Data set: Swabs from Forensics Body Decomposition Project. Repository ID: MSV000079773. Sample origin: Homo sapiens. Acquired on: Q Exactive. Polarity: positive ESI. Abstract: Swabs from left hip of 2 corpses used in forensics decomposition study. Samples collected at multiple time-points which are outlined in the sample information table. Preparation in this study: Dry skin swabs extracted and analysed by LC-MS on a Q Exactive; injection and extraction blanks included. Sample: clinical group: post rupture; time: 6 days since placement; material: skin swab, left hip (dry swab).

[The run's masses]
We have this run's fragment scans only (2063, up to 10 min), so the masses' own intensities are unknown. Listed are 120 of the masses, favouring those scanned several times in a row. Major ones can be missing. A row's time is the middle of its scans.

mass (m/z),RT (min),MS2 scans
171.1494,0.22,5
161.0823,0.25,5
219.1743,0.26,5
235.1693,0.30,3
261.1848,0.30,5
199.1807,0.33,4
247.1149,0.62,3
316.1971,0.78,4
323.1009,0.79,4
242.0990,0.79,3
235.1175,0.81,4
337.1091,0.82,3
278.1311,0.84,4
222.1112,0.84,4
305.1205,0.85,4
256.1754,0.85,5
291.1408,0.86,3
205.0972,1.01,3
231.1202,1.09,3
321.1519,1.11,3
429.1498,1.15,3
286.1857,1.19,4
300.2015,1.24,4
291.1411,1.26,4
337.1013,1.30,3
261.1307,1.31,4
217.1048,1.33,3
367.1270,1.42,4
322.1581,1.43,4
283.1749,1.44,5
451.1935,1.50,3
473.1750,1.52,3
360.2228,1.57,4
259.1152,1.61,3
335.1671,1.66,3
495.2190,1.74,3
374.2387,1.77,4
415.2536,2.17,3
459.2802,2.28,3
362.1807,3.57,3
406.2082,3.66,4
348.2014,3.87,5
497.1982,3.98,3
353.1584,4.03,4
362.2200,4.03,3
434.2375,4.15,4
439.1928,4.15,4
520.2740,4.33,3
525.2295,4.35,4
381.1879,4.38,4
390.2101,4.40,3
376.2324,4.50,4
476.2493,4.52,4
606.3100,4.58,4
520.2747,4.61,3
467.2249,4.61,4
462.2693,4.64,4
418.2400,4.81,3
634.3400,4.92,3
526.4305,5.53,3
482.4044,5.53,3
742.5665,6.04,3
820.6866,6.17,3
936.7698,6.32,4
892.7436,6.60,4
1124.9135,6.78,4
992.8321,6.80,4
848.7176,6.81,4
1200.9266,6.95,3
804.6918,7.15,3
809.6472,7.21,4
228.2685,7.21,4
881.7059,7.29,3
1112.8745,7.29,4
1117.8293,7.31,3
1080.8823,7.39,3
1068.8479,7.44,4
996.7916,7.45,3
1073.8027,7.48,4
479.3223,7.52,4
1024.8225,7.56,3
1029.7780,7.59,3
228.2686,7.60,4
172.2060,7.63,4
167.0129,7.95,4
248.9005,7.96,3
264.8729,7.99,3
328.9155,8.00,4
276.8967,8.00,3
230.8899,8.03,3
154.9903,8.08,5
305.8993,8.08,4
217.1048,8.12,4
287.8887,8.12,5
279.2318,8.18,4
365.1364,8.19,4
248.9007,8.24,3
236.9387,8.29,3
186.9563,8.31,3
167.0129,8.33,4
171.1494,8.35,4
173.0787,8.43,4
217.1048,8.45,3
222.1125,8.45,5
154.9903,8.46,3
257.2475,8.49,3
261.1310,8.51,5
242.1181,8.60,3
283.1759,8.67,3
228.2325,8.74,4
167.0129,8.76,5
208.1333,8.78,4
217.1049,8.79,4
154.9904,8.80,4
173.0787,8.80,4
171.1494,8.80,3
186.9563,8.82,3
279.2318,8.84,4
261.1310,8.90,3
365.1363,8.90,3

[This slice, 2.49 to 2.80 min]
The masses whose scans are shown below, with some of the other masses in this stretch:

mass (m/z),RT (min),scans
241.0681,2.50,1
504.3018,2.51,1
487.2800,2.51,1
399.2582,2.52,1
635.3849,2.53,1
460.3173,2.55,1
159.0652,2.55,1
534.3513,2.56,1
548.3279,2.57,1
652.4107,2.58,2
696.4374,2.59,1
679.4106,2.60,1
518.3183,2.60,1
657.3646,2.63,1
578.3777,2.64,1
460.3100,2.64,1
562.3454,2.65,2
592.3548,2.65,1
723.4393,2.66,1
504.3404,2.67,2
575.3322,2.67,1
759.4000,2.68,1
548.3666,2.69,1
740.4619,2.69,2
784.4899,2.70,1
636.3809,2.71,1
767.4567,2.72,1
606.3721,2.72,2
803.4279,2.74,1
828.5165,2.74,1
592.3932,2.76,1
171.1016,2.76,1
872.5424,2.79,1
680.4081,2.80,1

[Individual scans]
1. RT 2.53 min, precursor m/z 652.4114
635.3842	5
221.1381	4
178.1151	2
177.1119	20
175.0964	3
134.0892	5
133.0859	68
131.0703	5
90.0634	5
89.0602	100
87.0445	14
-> Assigned ions: 221.1381 C10H21O5+, 175.0964 C8H15O4+, 131.0703 C6H11O3+, 89.0602 C4H9O2+, 87.0445 C4H7O2+. C28H58O15, [M+NH4]+: HO-PEG14-OH or an isomer (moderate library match). OCCOCCOCCOCCOCCOCCOCCOCCOCCOCCOCCOCCOCCOCCO

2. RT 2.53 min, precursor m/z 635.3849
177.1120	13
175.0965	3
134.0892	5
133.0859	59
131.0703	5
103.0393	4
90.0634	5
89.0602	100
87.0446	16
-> Elutes with scan 1, and together they fit one molecule, C28H58O15, as [M+NH4]+ there and [M+H]+ here. [M+H]+ of C28H58O15, probably HO-PEG14-OH, OCCOCCOCCOCCOCCOCCOCCOCCOCCOCCOCCOCCOCCOCCO. (p = 0.83). Likely class: Organooxygen compounds.
Possible structures for C28H58O15 [M+H]+ (probability): HO-PEG14-OH, OCCOCCOCCOCCOCCOCCOCCOCCOCCOCCOCCOCCOCCOCCO, p=83%; other, p=17%

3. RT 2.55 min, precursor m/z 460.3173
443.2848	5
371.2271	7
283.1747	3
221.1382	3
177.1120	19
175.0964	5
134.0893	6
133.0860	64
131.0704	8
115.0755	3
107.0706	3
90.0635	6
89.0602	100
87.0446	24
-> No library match. No formula scored well. Small ions: 89.0602 C4H9O2+, 87.0446 C4H7O2+.

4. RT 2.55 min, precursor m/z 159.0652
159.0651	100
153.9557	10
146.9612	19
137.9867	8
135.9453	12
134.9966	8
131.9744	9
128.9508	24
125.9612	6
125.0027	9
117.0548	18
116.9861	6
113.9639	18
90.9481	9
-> Likely formula C7H10O4 ([M+H]+, ion C7H11O4+).

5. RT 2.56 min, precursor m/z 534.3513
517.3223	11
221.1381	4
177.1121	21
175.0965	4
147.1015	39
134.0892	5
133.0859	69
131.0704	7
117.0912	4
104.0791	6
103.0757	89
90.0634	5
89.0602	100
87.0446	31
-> [M+NH4]+ of C23H48O12, probably COCCOCCOCCOCCOCCOCCOCCOCCOCCOCCOCCO. (p = 0.77). Likely class: Organooxygen compounds.
Possible structures for C23H48O12 [M+NH4]+ (probability): COCCOCCOCCOCCOCCOCCOCCOCCOCCOCCOCCO, p=77%; other, p=23%

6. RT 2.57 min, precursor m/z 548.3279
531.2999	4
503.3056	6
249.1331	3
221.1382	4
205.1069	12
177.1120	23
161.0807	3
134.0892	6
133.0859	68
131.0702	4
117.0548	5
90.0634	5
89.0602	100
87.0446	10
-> Likely formula C23H46O13 ([M+NH4]+, ion C23H50NO13+). (p = 0.99). Likely class: Carboxylic acids and derivatives.
Possible structures for C23H46O13 [M+NH4]+ (probability): O=C(O)CCOCCOCCOCCOCCOCCOCCOCCOCCOCCOCCO, p=20%; COC(=O)COCCOCCOCCOCCOCCOCCOCCOCCOCCOCCO, p=12%; O=COCCOCCOCCOCCOCCOCCOCCOCCOCCOCCOCCO (in silico), p=11%; other, p=57%

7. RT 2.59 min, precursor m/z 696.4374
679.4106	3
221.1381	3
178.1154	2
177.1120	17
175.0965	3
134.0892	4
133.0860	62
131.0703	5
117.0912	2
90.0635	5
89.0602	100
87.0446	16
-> [M+NH4]+ of C30H62O16, probably HO-PEG15-OH, OCCOCCOCCOCCOCCOCCOCCOCCOCCOCCOCCOCCOCCOCCOCCO. (p = 0.89). Likely class: Organooxygen compounds.
Possible structures for C30H62O16 [M+NH4]+ (probability): HO-PEG15-OH, OCCOCCOCCOCCOCCOCCOCCOCCOCCOCCOCCOCCOCCOCCOCCO, p=89%; other, p=11%

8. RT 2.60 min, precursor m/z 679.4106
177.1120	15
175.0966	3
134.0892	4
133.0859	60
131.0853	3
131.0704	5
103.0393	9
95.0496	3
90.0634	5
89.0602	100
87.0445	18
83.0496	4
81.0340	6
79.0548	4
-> Elutes with scan 7, and the two masses fit one molecule, C30H62O16, as [M+NH4]+ there and [M+H]+ here. [M+H]+ of C30H62O16, probably HO-PEG15-OH, OCCOCCOCCOCCOCCOCCOCCOCCOCCOCCOCCOCCOCCOCCOCCO. (p = 0.85). Likely class: Organooxygen compounds.
Possible structures for C30H62O16 [M+H]+ (probability): HO-PEG15-OH, OCCOCCOCCOCCOCCOCCOCCOCCOCCOCCOCCOCCOCCOCCOCCO, p=85%; other, p=15%

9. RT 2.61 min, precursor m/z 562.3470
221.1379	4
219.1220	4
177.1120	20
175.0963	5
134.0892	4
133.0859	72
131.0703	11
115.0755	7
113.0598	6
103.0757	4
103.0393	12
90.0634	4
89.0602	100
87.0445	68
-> Likely formula C24H48O13 ([M+NH4]+, ion C24H52NO13+). A better scan would help confirm this. (p = 0.86).
Possible structures for C24H48O13 [M+NH4]+ (probability): COC(=O)CCOCCOCCOCCOCCOCCOCCOCCOCCOCCOCCO, p=33%; O=C(O)CCCOCCOCCOCCOCCOCCOCCOCCOCCOCCOCCO (in silico), p=3%; other, p=64%

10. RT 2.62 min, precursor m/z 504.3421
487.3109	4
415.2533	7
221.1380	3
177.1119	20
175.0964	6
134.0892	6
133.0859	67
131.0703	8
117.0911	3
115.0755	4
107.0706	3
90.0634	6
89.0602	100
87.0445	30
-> Tentatively CCOCCOCCOCCOCCOCCOCCOCCOCCOCCOCCO (C22H46O11, [M+NH4]+). (p = 0.62). Likely class: Organooxygen compounds.
Possible structures for C22H46O11 [M+NH4]+ (probability): CCOCCOCCOCCOCCOCCOCCOCCOCCOCCOCCO, p=62%; OCCOCCOCCOCCOCCCCOCCOCCOCCOCCOCCO, p=3%; other, p=35%

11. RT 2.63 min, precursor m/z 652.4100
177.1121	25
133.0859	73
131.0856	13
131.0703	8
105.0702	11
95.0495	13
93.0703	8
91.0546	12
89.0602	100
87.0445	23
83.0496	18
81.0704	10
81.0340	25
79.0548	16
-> Elutes with scan 2, and the two masses fit one molecule, C28H58O15, as [M+H]+ there and [M+NH4]+ here. Assigned ions: 89.0602 C4H9O2+, 87.0445 C4H7O2+, 81.0340 C5H5O+. [M+NH4]+ of C28H58O15; probably HO-PEG14-OH, OCCOCCOCCOCCOCCOCCOCCOCCOCCOCCOCCOCCOCCOCCO or a near isomer. (p = 0.76). Likely class: Organooxygen compounds.
Possible structures for C28H58O15 [M+NH4]+ (probability): HO-PEG14-OH, OCCOCCOCCOCCOCCOCCOCCOCCOCCOCCOCCOCCOCCOCCO, p=37%; other, p=63%

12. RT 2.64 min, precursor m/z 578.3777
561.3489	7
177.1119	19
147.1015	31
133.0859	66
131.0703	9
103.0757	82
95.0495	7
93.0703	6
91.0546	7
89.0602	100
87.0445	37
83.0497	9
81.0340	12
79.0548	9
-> Assigned ions: 103.0757 C5H11O2+, 89.0602 C4H9O2+. Likely formula C25H52O13 ([M+NH4]+, ion C25H56NO13+). (p = 1.00) Likely class: Organooxygen compounds.

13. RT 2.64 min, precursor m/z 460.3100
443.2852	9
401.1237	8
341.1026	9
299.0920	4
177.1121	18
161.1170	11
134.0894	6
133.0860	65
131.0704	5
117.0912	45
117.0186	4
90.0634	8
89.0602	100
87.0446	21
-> [M+NH4]+ of C20H42O10, probably PEG-10EO, CCOCCOCCOCCOCCOCCOCCOCCOCCOCCO. (p = 0.71). Likely class: Organooxygen compounds.
Possible structures for C20H42O10 [M+NH4]+ (probability): PEG-10EO, CCOCCOCCOCCOCCOCCOCCOCCOCCOCCO, p=71%; other, p=29%

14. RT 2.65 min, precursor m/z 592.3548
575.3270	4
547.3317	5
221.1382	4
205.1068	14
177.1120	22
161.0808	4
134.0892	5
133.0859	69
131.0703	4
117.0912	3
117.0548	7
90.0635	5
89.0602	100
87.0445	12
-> Likely formula C25H50O14 ([M+NH4]+, ion C25H54NO14+). (p = 0.85). Likely class: Carboxylic acids and derivatives.
Possible structures for C25H50O14 [M+NH4]+ (probability): O=C(O)CCOCCOCCOCCOCCOCCOCCOCCOCCOCCOCCOCCO, p=13%; O=COCCOCCOCCOCCOCCOCCOCCOCCOCCOCCOCCOCCO (in silico), p=12%; COC(=O)COCCOCCOCCOCCOCCOCCOCCOCCOCCOCCOCCO, p=9%; other, p=66%

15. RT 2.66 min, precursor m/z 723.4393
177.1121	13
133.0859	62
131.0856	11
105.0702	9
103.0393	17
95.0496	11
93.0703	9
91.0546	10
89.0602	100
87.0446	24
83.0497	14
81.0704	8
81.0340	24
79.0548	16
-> [M+H]+ of C32H66O17, probably HO-PEG16-OH, OCCOCCOCCOCCOCCOCCOCCOCCOCCOCCOCCOCCOCCOCCOCCOCCO. (p = 0.85). Likely class: Organooxygen compounds. A better scan would help confirm this.
Possible structures for C32H66O17 [M+H]+ (probability): HO-PEG16-OH, OCCOCCOCCOCCOCCOCCOCCOCCOCCOCCOCCOCCOCCOCCOCCOCCO, p=85%; other, p=15%

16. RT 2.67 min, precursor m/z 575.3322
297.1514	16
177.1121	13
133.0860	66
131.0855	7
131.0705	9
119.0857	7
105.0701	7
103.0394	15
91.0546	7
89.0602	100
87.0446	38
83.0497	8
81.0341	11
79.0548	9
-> Elutes with scan 14, and the two masses fit one molecule, C25H50O14, as [M+NH4]+ there and [M+H]+ here. That would make the ion C25H51O14+.

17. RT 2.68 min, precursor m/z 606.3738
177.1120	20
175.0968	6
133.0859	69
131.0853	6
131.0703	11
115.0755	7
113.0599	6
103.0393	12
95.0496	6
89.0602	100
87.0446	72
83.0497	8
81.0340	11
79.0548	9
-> Likely formula C26H52O14 ([M+NH4]+, ion C26H56NO14+). A better scan would help confirm this. (p = 0.90).
Possible structures for C26H52O14 [M+NH4]+ (probability): CCOC(=O)COCCOCCOCCOCCOCCOCCOCCOCCOCCOCCOCCO (in silico), p=9%; COC(=O)CCOCCOCCOCCOCCOCCOCCOCCOCCOCCOCCOCCO, p=5%; other, p=86%

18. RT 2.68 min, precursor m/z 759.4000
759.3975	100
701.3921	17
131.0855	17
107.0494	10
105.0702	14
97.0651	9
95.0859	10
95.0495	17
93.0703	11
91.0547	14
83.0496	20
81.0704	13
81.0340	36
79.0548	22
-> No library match. No formula scored well. Small ions: 81.0704 C6H9+, 79.0548 C6H7+.

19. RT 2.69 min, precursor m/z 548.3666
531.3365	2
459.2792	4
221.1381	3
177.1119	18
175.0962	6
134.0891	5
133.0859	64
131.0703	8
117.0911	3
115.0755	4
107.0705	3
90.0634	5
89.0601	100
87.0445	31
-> Likely formula C24H50O12 ([M+NH4]+, ion C24H54NO12+). (p = 0.93). Likely class: Organooxygen compounds.
Possible structures for C24H50O12 [M+NH4]+ (probability): CCOCCOCCOCCOCCOCCOCCOCCOCCOCCOCCOCCO (in silico), p=13%; other, p=87%

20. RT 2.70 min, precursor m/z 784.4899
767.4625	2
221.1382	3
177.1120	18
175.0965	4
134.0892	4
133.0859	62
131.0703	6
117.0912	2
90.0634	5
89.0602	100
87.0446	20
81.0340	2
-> [M+NH4]+ of C34H70O18, probably HO-PEG17-OH, OCCOCCOCCOCCOCCOCCOCCOCCOCCOCCOCCOCCOCCOCCOCCOCCOCCO. (p = 0.87). Likely class: Organooxygen compounds.
Possible structures for C34H70O18 [M+NH4]+ (probability): HO-PEG17-OH, OCCOCCOCCOCCOCCOCCOCCOCCOCCOCCOCCOCCOCCOCCOCCOCCOCCO, p=87%; other, p=13%

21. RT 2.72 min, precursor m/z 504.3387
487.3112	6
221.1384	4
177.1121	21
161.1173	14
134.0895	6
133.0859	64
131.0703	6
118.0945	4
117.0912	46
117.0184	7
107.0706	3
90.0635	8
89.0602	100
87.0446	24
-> Assigned product ions: 117.0912 C6H13O2+, 89.0602 C4H9O2+. Tentatively CCOCCOCCOCCOCCOCCOCCOCCOCCOCCOCCO (C22H46O11, [M+NH4]+). (p = 0.58). Likely class: Organooxygen compounds.
Possible structures for C22H46O11 [M+NH4]+ (probability): CCOCCOCCOCCOCCOCCOCCOCCOCCOCCOCCO, p=58%; other, p=42%

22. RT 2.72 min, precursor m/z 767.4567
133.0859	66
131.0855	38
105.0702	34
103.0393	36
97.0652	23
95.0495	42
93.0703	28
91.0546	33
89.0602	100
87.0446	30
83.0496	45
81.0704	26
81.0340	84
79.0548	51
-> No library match. No formula scored well. Small ions: 89.0602 C4H9O2+, 87.0446 C4H7O2+, 81.0704 C6H9+, 79.0548 C6H7+.

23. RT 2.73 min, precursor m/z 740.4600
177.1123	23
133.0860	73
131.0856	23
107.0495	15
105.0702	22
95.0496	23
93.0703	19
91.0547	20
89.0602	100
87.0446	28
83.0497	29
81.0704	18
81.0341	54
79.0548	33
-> Comes out with scan 15, and together they fit one molecule, C32H66O17, as [M+H]+ there and [M+NH4]+ here. [M+NH4]+ of C32H66O17; probably HO-PEG16-OH, OCCOCCOCCOCCOCCOCCOCCOCCOCCOCCOCCOCCOCCOCCOCCOCCO or a near isomer. (p = 0.81). Likely class: Organooxygen compounds.
Possible structures for C32H66O17 [M+NH4]+ (probability): HO-PEG16-OH, OCCOCCOCCOCCOCCOCCOCCOCCOCCOCCOCCOCCOCCOCCOCCOCCO, p=27%; other, p=73%

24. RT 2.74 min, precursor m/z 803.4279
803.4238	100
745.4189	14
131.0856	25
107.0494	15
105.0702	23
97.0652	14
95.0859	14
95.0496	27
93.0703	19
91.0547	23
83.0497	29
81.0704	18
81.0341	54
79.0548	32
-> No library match. No formula scored well. Small ions: 81.0704 C6H9+, 79.0548 C6H7+.

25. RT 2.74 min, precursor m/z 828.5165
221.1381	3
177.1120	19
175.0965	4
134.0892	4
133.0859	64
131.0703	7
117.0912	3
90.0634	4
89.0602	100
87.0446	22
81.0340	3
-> Fragments: 89.0602 C4H9O2+, 87.0446 C4H7O2+. [M+NH4]+ of C36H74O19, probably OCCOCCOCCOCCOCCOCCOCCOCCOCCOCCOCCOCCOCCOCCOCCOCCOCCOCCO. (p = 0.70). Likely class: Organooxygen compounds.
Possible structures for C36H74O19 [M+NH4]+ (probability): OCCOCCOCCOCCOCCOCCOCCOCCOCCOCCOCCOCCOCCOCCOCCOCCOCCOCCO, p=70%; other, p=30%

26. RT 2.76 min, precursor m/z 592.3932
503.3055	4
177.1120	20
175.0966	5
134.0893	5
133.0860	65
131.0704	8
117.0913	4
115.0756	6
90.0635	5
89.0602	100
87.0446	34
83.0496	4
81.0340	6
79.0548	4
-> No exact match. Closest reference: dodecaethylene glycol, OCCOCCOCCOCCOCCOCCOCCOCCOCCOCCOCCOCCO ([M+NH4]+ 564.3590), shifted by +28.0313 (+C2H4). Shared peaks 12, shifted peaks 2. So [M+NH4]+ of C26H54O13. Treat the relationship as a lead only.

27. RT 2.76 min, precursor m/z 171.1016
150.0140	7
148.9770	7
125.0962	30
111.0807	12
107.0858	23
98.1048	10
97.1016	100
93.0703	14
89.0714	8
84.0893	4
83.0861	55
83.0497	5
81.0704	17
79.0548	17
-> Ion formula C9H15O3+; adduct and structure open. (p = 1.00)

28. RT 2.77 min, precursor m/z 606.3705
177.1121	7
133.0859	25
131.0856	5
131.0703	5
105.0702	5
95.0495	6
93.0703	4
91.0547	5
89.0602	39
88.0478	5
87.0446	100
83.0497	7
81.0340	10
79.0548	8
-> Likely formula C26H52O14 ([M+NH4]+, ion C26H56NO14+). A better scan would help confirm this. (p = 0.74).
Possible structures for C26H52O14 [M+NH4]+ (probability): CCOC(=O)COCCOCCOCCOCCOCCOCCOCCOCCOCCOCCOCCO (in silico), p=8%; COC(=O)CCOCCOCCOCCOCCOCCOCCOCCOCCOCCOCCOCCO, p=4%; other, p=88%

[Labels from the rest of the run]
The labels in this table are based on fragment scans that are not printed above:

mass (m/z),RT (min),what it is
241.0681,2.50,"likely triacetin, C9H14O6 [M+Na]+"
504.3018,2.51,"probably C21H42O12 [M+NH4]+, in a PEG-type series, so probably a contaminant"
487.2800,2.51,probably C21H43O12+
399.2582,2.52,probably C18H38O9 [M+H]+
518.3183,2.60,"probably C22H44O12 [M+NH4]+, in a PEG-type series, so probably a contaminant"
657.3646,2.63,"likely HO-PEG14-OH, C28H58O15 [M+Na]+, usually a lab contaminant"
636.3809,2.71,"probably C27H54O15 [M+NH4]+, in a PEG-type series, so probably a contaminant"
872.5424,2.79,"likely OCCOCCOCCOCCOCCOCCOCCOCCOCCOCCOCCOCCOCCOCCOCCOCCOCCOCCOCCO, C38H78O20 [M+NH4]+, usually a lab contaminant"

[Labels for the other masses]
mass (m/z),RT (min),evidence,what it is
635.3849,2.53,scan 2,"likely HO-PEG14-OH, C28H58O15 [M+H]+, usually a lab contaminant"
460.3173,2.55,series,"probably a PEG-type polymer or detergent, in a series 44.026 Da apart in neutral mass"
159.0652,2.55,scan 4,probably C7H10O4 [M+H]+
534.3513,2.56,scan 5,"likely COCCOCCOCCOCCOCCOCCOCCOCCOCCOCCOCCO, C23H48O12 [M+NH4]+, usually a lab contaminant"
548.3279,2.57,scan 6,"probably C23H46O13 [M+NH4]+, in a PEG-type series, so probably a contaminant"
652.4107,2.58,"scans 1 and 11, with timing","probably [M+NH4]+ of the molecule that gives 635.3849 (likely HO-PEG14-OH), usually a lab contaminant"
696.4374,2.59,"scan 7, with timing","probably [M+NH4]+ of the molecule that gives 679.4106 (likely HO-PEG15-OH), usually a lab contaminant"
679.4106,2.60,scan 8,"likely HO-PEG15-OH, C30H62O16 [M+H]+, usually a lab contaminant"
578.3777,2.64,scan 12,"probably C25H52O13 [M+NH4]+, in a PEG-type series, so probably a contaminant"
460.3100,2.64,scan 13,"likely PEG-10EO, C20H42O10 [M+NH4]+, usually a lab contaminant"
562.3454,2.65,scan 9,"probably C24H48O13 [M+NH4]+, in a PEG-type series, so probably a contaminant"
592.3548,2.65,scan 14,"probably C25H50O14 [M+NH4]+, in a PEG-type series, so probably a contaminant"
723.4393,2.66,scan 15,"likely HO-PEG16-OH, C32H66O17 [M+H]+, usually a lab contaminant"
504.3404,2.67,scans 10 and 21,"tentatively CCOCCOCCOCCOCCOCCOCCOCCOCCOCCOCCO, C22H46O11 [M+NH4]+, usually a lab contaminant"
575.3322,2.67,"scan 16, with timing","probably [M+H]+ of the molecule that gives 592.3548 (C25H50O14), in a PEG-type series, so probably a contaminant"
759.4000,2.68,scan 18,not assigned
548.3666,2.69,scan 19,"probably C24H50O12 [M+NH4]+, in a PEG-type series, so probably a contaminant"
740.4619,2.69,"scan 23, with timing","probably [M+NH4]+ of the molecule that gives 723.4393 (likely HO-PEG16-OH), usually a lab contaminant"
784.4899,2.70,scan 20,"likely HO-PEG17-OH, C34H70O18 [M+NH4]+, usually a lab contaminant"
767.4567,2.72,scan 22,not assigned
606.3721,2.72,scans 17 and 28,"probably C26H52O14 [M+NH4]+, in a PEG-type series, so probably a contaminant"
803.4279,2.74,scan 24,not assigned
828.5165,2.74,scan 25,"likely OCCOCCOCCOCCOCCOCCOCCOCCOCCOCCOCCOCCOCCOCCOCCOCCOCCOCCO, C36H74O19 [M+NH4]+, usually a lab contaminant"
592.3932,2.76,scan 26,"probably C26H54O13 [M+NH4]+, in a PEG-type series, so probably a contaminant"
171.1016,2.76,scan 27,C9H15O3+
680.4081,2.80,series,"probably a PEG-type polymer or detergent, in a series 44.026 Da apart in neutral mass"

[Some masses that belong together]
- At 2.53 min, 2 masses probably come from one molecule, likely HO-PEG14-OH (C28H58O15), usually a lab contaminant: 635.3849 [M+H]+ and 652.4107 [M+NH4]+.
- At 2.60 min, 2 masses probably come from one molecule, likely HO-PEG15-OH (C30H62O16), usually a lab contaminant: 679.4106 [M+H]+ and 696.4374 [M+NH4]+.
- At 2.65 min, 2 masses probably come from one molecule, C25H50O14, in a PEG-type series, so probably a contaminant: 592.3548 [M+NH4]+ and 575.3322 [M+H]+.
- At 2.66 min, 2 masses probably come from one molecule, likely HO-PEG16-OH (C32H66O17), usually a lab contaminant: 723.4393 [M+H]+ and 740.4619 [M+NH4]+.